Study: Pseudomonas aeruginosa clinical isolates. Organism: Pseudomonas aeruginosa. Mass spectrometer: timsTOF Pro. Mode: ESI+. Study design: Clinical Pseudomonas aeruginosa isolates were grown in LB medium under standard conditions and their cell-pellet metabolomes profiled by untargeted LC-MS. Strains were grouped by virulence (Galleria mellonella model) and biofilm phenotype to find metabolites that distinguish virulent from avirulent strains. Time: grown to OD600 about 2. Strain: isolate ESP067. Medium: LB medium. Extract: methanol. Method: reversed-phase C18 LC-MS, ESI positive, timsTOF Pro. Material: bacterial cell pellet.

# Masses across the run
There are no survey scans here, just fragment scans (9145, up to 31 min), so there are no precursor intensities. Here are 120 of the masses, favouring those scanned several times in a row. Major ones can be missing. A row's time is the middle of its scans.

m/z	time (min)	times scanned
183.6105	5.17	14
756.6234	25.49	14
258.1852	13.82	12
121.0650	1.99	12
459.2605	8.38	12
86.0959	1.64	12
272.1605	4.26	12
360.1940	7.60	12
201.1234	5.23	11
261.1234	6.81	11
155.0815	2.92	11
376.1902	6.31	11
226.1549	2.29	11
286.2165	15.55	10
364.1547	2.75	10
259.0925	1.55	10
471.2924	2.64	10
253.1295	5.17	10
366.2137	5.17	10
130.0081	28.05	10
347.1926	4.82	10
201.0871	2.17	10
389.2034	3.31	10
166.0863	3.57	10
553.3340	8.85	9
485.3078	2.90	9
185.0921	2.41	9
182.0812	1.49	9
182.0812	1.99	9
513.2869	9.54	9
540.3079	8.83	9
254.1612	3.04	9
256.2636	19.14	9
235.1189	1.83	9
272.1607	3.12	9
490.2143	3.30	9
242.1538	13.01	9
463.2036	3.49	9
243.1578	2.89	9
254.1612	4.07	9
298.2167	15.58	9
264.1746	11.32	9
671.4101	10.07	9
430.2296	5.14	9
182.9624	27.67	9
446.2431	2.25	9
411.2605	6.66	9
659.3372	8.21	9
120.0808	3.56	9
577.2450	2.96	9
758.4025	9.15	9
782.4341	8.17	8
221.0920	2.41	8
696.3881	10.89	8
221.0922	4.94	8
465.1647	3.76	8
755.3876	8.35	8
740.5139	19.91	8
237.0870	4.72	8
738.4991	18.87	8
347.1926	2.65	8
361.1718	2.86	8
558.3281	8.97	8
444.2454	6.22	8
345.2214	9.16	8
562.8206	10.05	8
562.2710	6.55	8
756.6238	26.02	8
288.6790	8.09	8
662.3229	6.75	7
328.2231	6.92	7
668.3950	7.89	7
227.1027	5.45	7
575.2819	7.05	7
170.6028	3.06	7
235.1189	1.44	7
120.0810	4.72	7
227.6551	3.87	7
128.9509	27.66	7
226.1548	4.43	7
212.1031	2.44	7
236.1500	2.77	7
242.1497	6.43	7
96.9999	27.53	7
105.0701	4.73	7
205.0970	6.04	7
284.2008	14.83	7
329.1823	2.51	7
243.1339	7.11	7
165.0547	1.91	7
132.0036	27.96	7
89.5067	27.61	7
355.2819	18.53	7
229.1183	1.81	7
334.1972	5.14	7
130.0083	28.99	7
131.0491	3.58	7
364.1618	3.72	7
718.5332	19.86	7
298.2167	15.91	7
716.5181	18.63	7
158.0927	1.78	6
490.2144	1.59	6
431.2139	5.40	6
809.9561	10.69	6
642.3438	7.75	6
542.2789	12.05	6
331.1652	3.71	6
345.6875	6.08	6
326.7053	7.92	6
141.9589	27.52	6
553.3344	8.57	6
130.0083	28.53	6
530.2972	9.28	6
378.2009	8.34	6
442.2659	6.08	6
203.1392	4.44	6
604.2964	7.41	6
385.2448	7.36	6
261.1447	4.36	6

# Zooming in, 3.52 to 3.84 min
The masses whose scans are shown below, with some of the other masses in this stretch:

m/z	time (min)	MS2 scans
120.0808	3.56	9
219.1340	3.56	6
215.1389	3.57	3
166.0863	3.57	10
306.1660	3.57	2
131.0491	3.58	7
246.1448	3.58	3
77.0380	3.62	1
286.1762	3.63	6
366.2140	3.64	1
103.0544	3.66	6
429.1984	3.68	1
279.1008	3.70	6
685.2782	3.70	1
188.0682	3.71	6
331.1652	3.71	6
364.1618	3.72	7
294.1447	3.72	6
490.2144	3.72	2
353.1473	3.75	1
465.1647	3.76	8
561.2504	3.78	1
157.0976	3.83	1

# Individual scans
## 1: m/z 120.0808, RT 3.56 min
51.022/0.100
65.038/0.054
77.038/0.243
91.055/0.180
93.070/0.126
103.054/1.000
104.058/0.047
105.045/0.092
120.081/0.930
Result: The ion is C8H10N+. May be an in-source fragment.

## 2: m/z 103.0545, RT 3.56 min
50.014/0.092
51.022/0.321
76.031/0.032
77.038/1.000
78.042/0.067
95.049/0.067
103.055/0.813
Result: Assigned ions: 77.038 C6H5+, 51.022 C4H3+. The ion is C8H7+.

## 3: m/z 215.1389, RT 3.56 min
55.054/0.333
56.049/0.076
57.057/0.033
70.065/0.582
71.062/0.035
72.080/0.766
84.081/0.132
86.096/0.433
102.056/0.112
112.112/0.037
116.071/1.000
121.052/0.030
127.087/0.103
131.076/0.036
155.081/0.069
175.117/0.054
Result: C10H18N2O3, [M+H]+: Valylproline or an isomer (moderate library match). CC(C)C(N)C(=O)N1CCCC1C(=O)O. Belongs to Organic acids and derivatives / Carboxylic acids and derivatives.

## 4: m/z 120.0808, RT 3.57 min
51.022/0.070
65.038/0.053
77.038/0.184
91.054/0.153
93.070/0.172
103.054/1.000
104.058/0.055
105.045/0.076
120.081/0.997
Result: The ion is C8H10N+. May be an in-source fragment.

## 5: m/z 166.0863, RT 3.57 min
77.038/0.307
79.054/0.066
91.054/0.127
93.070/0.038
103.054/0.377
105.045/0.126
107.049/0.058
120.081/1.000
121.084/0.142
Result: The precursor loses CH2O2 (formic acid (or H2O + CO)) to 120.081. Diagnostic: 120.081 phenylalanine immonium, 77.038 phenyl. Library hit: Phenylalanine; C9H11NO2; [M+H]+; NC(Cc1ccccc1)C(=O)O.

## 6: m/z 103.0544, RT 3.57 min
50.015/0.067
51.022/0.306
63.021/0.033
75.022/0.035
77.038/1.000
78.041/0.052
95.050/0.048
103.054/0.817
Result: The ion is C8H7+.

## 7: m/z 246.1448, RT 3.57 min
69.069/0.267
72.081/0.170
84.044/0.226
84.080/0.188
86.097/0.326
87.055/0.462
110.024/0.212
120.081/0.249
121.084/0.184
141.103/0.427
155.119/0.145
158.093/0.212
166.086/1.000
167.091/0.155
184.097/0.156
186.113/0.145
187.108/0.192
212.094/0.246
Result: Assigned ions: 166.086 C9H12NO2+, 87.055 C3H7N2O+. Likely formula C10H19N3O4 ([M+H]+, ion C10H20N3O4+). Likely class: Carboxylic acids and derivatives.
Candidates for C10H19N3O4 [M+H]+, with the chance of each:
- Asparaginyl-Isoleucine, CCC(C)C(NC(=O)C(N)CC(N)=O)C(=O)O: 8%
- Asn-Leu, CC(C)CC(NC(=O)C(N)CC(N)=O)C(=O)O: 6%
- other: 86%

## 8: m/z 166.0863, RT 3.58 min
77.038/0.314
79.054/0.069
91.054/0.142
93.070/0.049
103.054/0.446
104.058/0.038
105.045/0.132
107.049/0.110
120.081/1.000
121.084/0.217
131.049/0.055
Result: Neutral losses: CH2O2 (formic acid (or H2O + CO)) to 120.081. Marker ions: 120.081 phenylalanine immonium, 77.038 phenyl. C9H11NO2, seen as [M+H]+. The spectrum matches Phenylalanine, C(N)(Cc1ccccc1)C(=O)O (MSI level 2). Class: Carboxylic acids and derivatives.

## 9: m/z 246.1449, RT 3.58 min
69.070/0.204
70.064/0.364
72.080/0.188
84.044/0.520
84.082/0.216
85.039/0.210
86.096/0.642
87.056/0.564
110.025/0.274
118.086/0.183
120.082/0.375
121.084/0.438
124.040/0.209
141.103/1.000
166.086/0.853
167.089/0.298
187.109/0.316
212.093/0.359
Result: Fragments: 166.086 C9H12NO2+, 141.103 C7H13N2O+, 86.096 C5H12N+. Likely formula C10H19N3O4 ([M+H]+, ion C10H20N3O4+). Likely class: Carboxylic acids and derivatives.
Candidates for C10H19N3O4 [M+H]+, with the chance of each:
- Asparaginyl-Isoleucine, CCC(C)C(NC(=O)C(N)CC(N)=O)C(=O)O: 8%
- Asn-Leu, CC(C)CC(NC(=O)C(N)CC(N)=O)C(=O)O: 6%
- other: 86%

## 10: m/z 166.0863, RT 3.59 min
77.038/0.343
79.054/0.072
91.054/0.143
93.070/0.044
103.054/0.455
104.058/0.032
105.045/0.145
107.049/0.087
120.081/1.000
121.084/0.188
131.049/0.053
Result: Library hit: Phenylalanine; C9H11NO2; [M+H]+; NC(Cc1ccccc1)C(=O)O. Stereochemistry is not determined.

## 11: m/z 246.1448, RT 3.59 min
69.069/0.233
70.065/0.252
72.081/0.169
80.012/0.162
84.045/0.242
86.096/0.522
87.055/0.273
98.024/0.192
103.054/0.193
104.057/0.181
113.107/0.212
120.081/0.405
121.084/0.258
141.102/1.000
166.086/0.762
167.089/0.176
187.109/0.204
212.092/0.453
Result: Likely formula C10H19N3O4 ([M+H]+, ion C10H20N3O4+). Likely class: Carboxylic acids and derivatives.
Candidates for C10H19N3O4 [M+H]+, with the chance of each:
- Asparaginyl-Isoleucine, CCC(C)C(NC(=O)C(N)CC(N)=O)C(=O)O: 8%
- Asn-Leu, CC(C)CC(NC(=O)C(N)CC(N)=O)C(=O)O: 6%
- other: 86%

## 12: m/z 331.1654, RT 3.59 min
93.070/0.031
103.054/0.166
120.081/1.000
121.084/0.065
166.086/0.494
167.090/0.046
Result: The ion is C18H23N2O4+. Likely class: Carboxylic acids and derivatives.

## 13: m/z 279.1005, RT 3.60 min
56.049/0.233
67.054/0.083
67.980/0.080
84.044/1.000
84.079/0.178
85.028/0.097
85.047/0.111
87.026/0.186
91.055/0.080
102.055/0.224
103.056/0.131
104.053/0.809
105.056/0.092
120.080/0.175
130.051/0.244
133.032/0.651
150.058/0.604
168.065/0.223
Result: Assigned product ions: 150.058 C5H12NO2S+, 133.032 C5H9O2S+, 104.053 C4H10NS+, 84.044 C4H6NO+. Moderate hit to gamma-Glutamylmethionine, CSCCC(N=C(O)CCC(N)C(=O)O)C(=O)O; C10H18N2O5S as [M+H]+. The formula is firmer than the structure. Class: Carboxylic acids and derivatives.

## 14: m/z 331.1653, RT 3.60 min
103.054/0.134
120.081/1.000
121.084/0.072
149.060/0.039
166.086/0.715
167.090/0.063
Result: Assigned ions: 166.086 C9H12NO2+, 120.081 C8H10N+. The ion is C18H23N2O4+. Likely class: Carboxylic acids and derivatives.

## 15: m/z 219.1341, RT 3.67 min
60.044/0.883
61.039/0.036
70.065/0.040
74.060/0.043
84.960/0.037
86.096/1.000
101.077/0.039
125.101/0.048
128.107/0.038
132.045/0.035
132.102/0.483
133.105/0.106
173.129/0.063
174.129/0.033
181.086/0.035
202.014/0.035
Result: C9H18N2O4, [M+H]+: Serylleucine or an isomer (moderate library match). CC(C)CC(NC(=O)C(N)CO)C(=O)O

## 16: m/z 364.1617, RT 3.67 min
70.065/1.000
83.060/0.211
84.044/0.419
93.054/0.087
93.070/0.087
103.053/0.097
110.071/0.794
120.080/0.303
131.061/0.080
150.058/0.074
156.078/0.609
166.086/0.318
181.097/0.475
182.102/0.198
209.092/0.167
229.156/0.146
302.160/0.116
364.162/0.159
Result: The ion is C16H22N5O5+. Likely class: Polypeptides.

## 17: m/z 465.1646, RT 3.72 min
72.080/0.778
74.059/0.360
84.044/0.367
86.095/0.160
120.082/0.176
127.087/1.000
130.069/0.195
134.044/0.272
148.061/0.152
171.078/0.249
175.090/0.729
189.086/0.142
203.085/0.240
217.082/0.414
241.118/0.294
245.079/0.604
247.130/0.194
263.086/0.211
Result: Assigned ions: 217.082 C8H13N2O5+, 175.090 C7H15N2OS+, 127.087 C6H11N2O+, 84.044 C4H6NO+, 74.059 C3H8NO+, 72.080 C4H10N+. Likely formula C17H28N4O9S ([M+H]+, ion C17H29N4O9S+). Likely class: Polypeptides.
Candidates for C17H28N4O9S [M+H]+, with the chance of each:
- CSCCC(NC(=O)C(C)N)C(=O)NC(CCC(=O)O)C(=O)NC(CC(=O)O)C(=O)O (in silico): 17%
- other: 83%

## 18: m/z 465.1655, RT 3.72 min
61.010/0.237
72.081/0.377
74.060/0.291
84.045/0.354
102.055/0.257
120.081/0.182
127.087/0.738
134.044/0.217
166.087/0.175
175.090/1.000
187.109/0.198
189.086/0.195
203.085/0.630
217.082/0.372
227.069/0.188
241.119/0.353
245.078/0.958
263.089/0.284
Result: Peaks explained: 245.078 C9H13N2O6+, 175.090 C7H15N2OS+, 127.087 C6H11N2O+. Likely formula C17H28N4O9S ([M+H]+, ion C17H29N4O9S+). Likely class: Polypeptides.
Candidates for C17H28N4O9S [M+H]+, with the chance of each:
- CSCCC(NC(=O)C(C)N)C(=O)NC(CCC(=O)O)C(=O)NC(CC(=O)O)C(=O)O (in silico): 17%
- other: 83%

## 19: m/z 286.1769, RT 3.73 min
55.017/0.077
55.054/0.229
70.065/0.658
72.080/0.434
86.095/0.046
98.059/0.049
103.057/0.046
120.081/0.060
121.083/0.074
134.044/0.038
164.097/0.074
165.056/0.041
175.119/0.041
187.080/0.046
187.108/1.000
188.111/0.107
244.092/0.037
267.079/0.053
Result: Likely formula C13H23N3O4 ([M+H]+, ion C13H24N3O4+).

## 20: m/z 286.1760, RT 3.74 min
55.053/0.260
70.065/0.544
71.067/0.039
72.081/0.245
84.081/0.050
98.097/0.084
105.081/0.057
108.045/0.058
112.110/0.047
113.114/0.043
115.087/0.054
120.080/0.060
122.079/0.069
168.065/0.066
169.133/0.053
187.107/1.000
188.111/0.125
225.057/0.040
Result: Likely formula C13H23N3O4 ([M+H]+, ion C13H24N3O4+). Likely class: Carboxylic acids and derivatives.
Candidates for C13H23N3O4 [M+H]+, with the chance of each:
- Val-Pro-Ala, CC(NC(=O)C1CCCN1C(=O)C(N)C(C)C)C(=O)O: 29%
- COC(=O)CNC(=O)C1CCCN1C(=O)C(N)C(C)C (in silico): 4%
- CC(C)C(N)C(=O)N1CCCC1C(=O)NCCC(=O)O (in silico): 3%
- other: 64%

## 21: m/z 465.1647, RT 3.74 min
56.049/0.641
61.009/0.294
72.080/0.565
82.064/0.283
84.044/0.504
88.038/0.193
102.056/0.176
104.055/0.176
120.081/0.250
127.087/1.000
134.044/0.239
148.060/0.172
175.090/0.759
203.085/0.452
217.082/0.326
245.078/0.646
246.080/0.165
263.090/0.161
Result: Fragment formulas: 175.090 C7H15N2OS+, 127.087 C6H11N2O+, 72.080 C4H10N+, 56.049 C3H6N+. Likely formula C17H28N4O9S ([M+H]+, ion C17H29N4O9S+). Likely class: Polypeptides.
Candidates for C17H28N4O9S [M+H]+, with the chance of each:
- CSCCC(NC(=O)C(C)N)C(=O)NC(CCC(=O)O)C(=O)NC(CC(=O)O)C(=O)O (in silico): 17%
- other: 83%

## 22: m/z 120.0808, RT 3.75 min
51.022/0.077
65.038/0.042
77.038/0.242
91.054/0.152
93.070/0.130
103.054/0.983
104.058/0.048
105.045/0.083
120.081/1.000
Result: The ion is C8H10N+. May be an in-source fragment.

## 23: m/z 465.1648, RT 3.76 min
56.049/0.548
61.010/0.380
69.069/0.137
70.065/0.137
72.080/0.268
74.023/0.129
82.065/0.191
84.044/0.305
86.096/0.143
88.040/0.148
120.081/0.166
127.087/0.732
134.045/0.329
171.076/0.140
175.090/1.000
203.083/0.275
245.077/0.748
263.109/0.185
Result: Likely formula C17H28N4O9S ([M+H]+, ion C17H29N4O9S+). Likely class: Polypeptides.
Candidates for C17H28N4O9S [M+H]+, with the chance of each:
- CSCCC(NC(=O)C(C)N)C(=O)NC(CCC(=O)O)C(=O)NC(CC(=O)O)C(=O)O (in silico): 17%
- other: 83%

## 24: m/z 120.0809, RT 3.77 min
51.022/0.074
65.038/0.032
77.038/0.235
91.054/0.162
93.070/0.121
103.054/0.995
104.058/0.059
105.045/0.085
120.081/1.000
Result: The ion is C8H10N+. May be an in-source fragment.

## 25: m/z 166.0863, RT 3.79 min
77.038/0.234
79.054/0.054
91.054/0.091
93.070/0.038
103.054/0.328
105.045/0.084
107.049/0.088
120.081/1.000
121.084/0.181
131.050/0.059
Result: [M+H]+ of Phenylalanine (C9H11NO2); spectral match. NC(Cc1ccccc1)C(=O)O

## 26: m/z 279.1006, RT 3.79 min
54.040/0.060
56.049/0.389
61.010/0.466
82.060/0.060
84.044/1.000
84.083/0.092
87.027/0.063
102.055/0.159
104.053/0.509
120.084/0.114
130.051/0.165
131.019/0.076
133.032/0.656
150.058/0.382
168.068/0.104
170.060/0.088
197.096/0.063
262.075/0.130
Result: Fragments: 150.058 C5H12NO2S+, 133.032 C5H9O2S+, 104.053 C4H10NS+, 84.044 C4H6NO+, 61.010 C2H5S+, 56.049 C3H6N+. Formula C10H18N2O5S, ion [M+H]+. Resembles gamma-Glutamylmethionine (CSCCC(N=C(O)CCC(N)C(=O)O)C(=O)O) but not peak for peak; possibly an isomer. Class: Carboxylic acids and derivatives.

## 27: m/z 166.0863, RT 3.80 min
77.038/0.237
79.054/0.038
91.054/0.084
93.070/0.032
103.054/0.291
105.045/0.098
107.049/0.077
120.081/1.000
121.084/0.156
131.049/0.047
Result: [M+H]+ of Phenylalanine (C9H11NO2); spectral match. NC(Cc1ccccc1)C(=O)O Isomers are not excluded. Class: Carboxylic acids and derivatives.

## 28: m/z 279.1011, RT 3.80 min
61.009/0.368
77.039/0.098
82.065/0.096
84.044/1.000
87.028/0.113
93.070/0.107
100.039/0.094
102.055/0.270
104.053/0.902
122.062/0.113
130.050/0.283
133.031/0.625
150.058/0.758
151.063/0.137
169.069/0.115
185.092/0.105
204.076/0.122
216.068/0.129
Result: C10H18N2O5S, [M+H]+: gamma-Glutamylmethionine or an isomer (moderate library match). CSCCC(N=C(O)CCC(N)C(=O)O)C(=O)O. Class: Organic acids and derivatives / Carboxylic acids and derivatives.

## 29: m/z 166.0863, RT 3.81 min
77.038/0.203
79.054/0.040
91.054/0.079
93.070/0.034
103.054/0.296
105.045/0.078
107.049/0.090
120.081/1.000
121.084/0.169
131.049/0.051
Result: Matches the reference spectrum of Phenylalanine. Formula C9H11NO2, ion [M+H]+, structure NC(Cc1ccccc1)C(=O)O. Class: Organic acids and derivatives / Carboxylic acids and derivatives.

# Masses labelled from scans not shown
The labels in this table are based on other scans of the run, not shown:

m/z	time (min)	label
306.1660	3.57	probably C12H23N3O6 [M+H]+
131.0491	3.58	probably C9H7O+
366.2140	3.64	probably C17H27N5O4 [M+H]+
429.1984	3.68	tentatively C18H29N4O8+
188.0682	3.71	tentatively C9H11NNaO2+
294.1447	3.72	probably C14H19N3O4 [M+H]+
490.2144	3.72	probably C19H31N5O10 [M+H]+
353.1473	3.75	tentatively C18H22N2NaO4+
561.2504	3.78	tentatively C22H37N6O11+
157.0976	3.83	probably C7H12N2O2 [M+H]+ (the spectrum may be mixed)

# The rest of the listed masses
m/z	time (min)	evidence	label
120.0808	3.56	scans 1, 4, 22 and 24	C8H10N+
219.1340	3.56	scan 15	tentatively Serylleucine or an isomer, C9H18N2O4 [M+H]+
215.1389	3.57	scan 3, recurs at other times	tentatively Valylproline or an isomer, C10H18N2O3 [M+H]+ (perhaps background, or a peak's tail)
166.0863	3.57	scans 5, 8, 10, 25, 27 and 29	putatively Phenylalanine, C9H11NO2 [M+H]+
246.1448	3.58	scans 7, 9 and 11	probably C10H19N3O4 [M+H]+
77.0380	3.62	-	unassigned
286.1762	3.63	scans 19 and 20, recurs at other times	probably C13H23N3O4 [M+H]+ (perhaps background, or a peak's tail)
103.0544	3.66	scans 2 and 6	C8H7+
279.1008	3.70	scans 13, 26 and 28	tentatively gamma-Glutamylmethionine or an isomer, C10H18N2O5S [M+H]+
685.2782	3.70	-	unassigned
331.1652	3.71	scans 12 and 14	C18H23N2O4+
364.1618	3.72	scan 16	C16H22N5O5+
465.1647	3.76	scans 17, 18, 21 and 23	probably C17H28N4O9S [M+H]+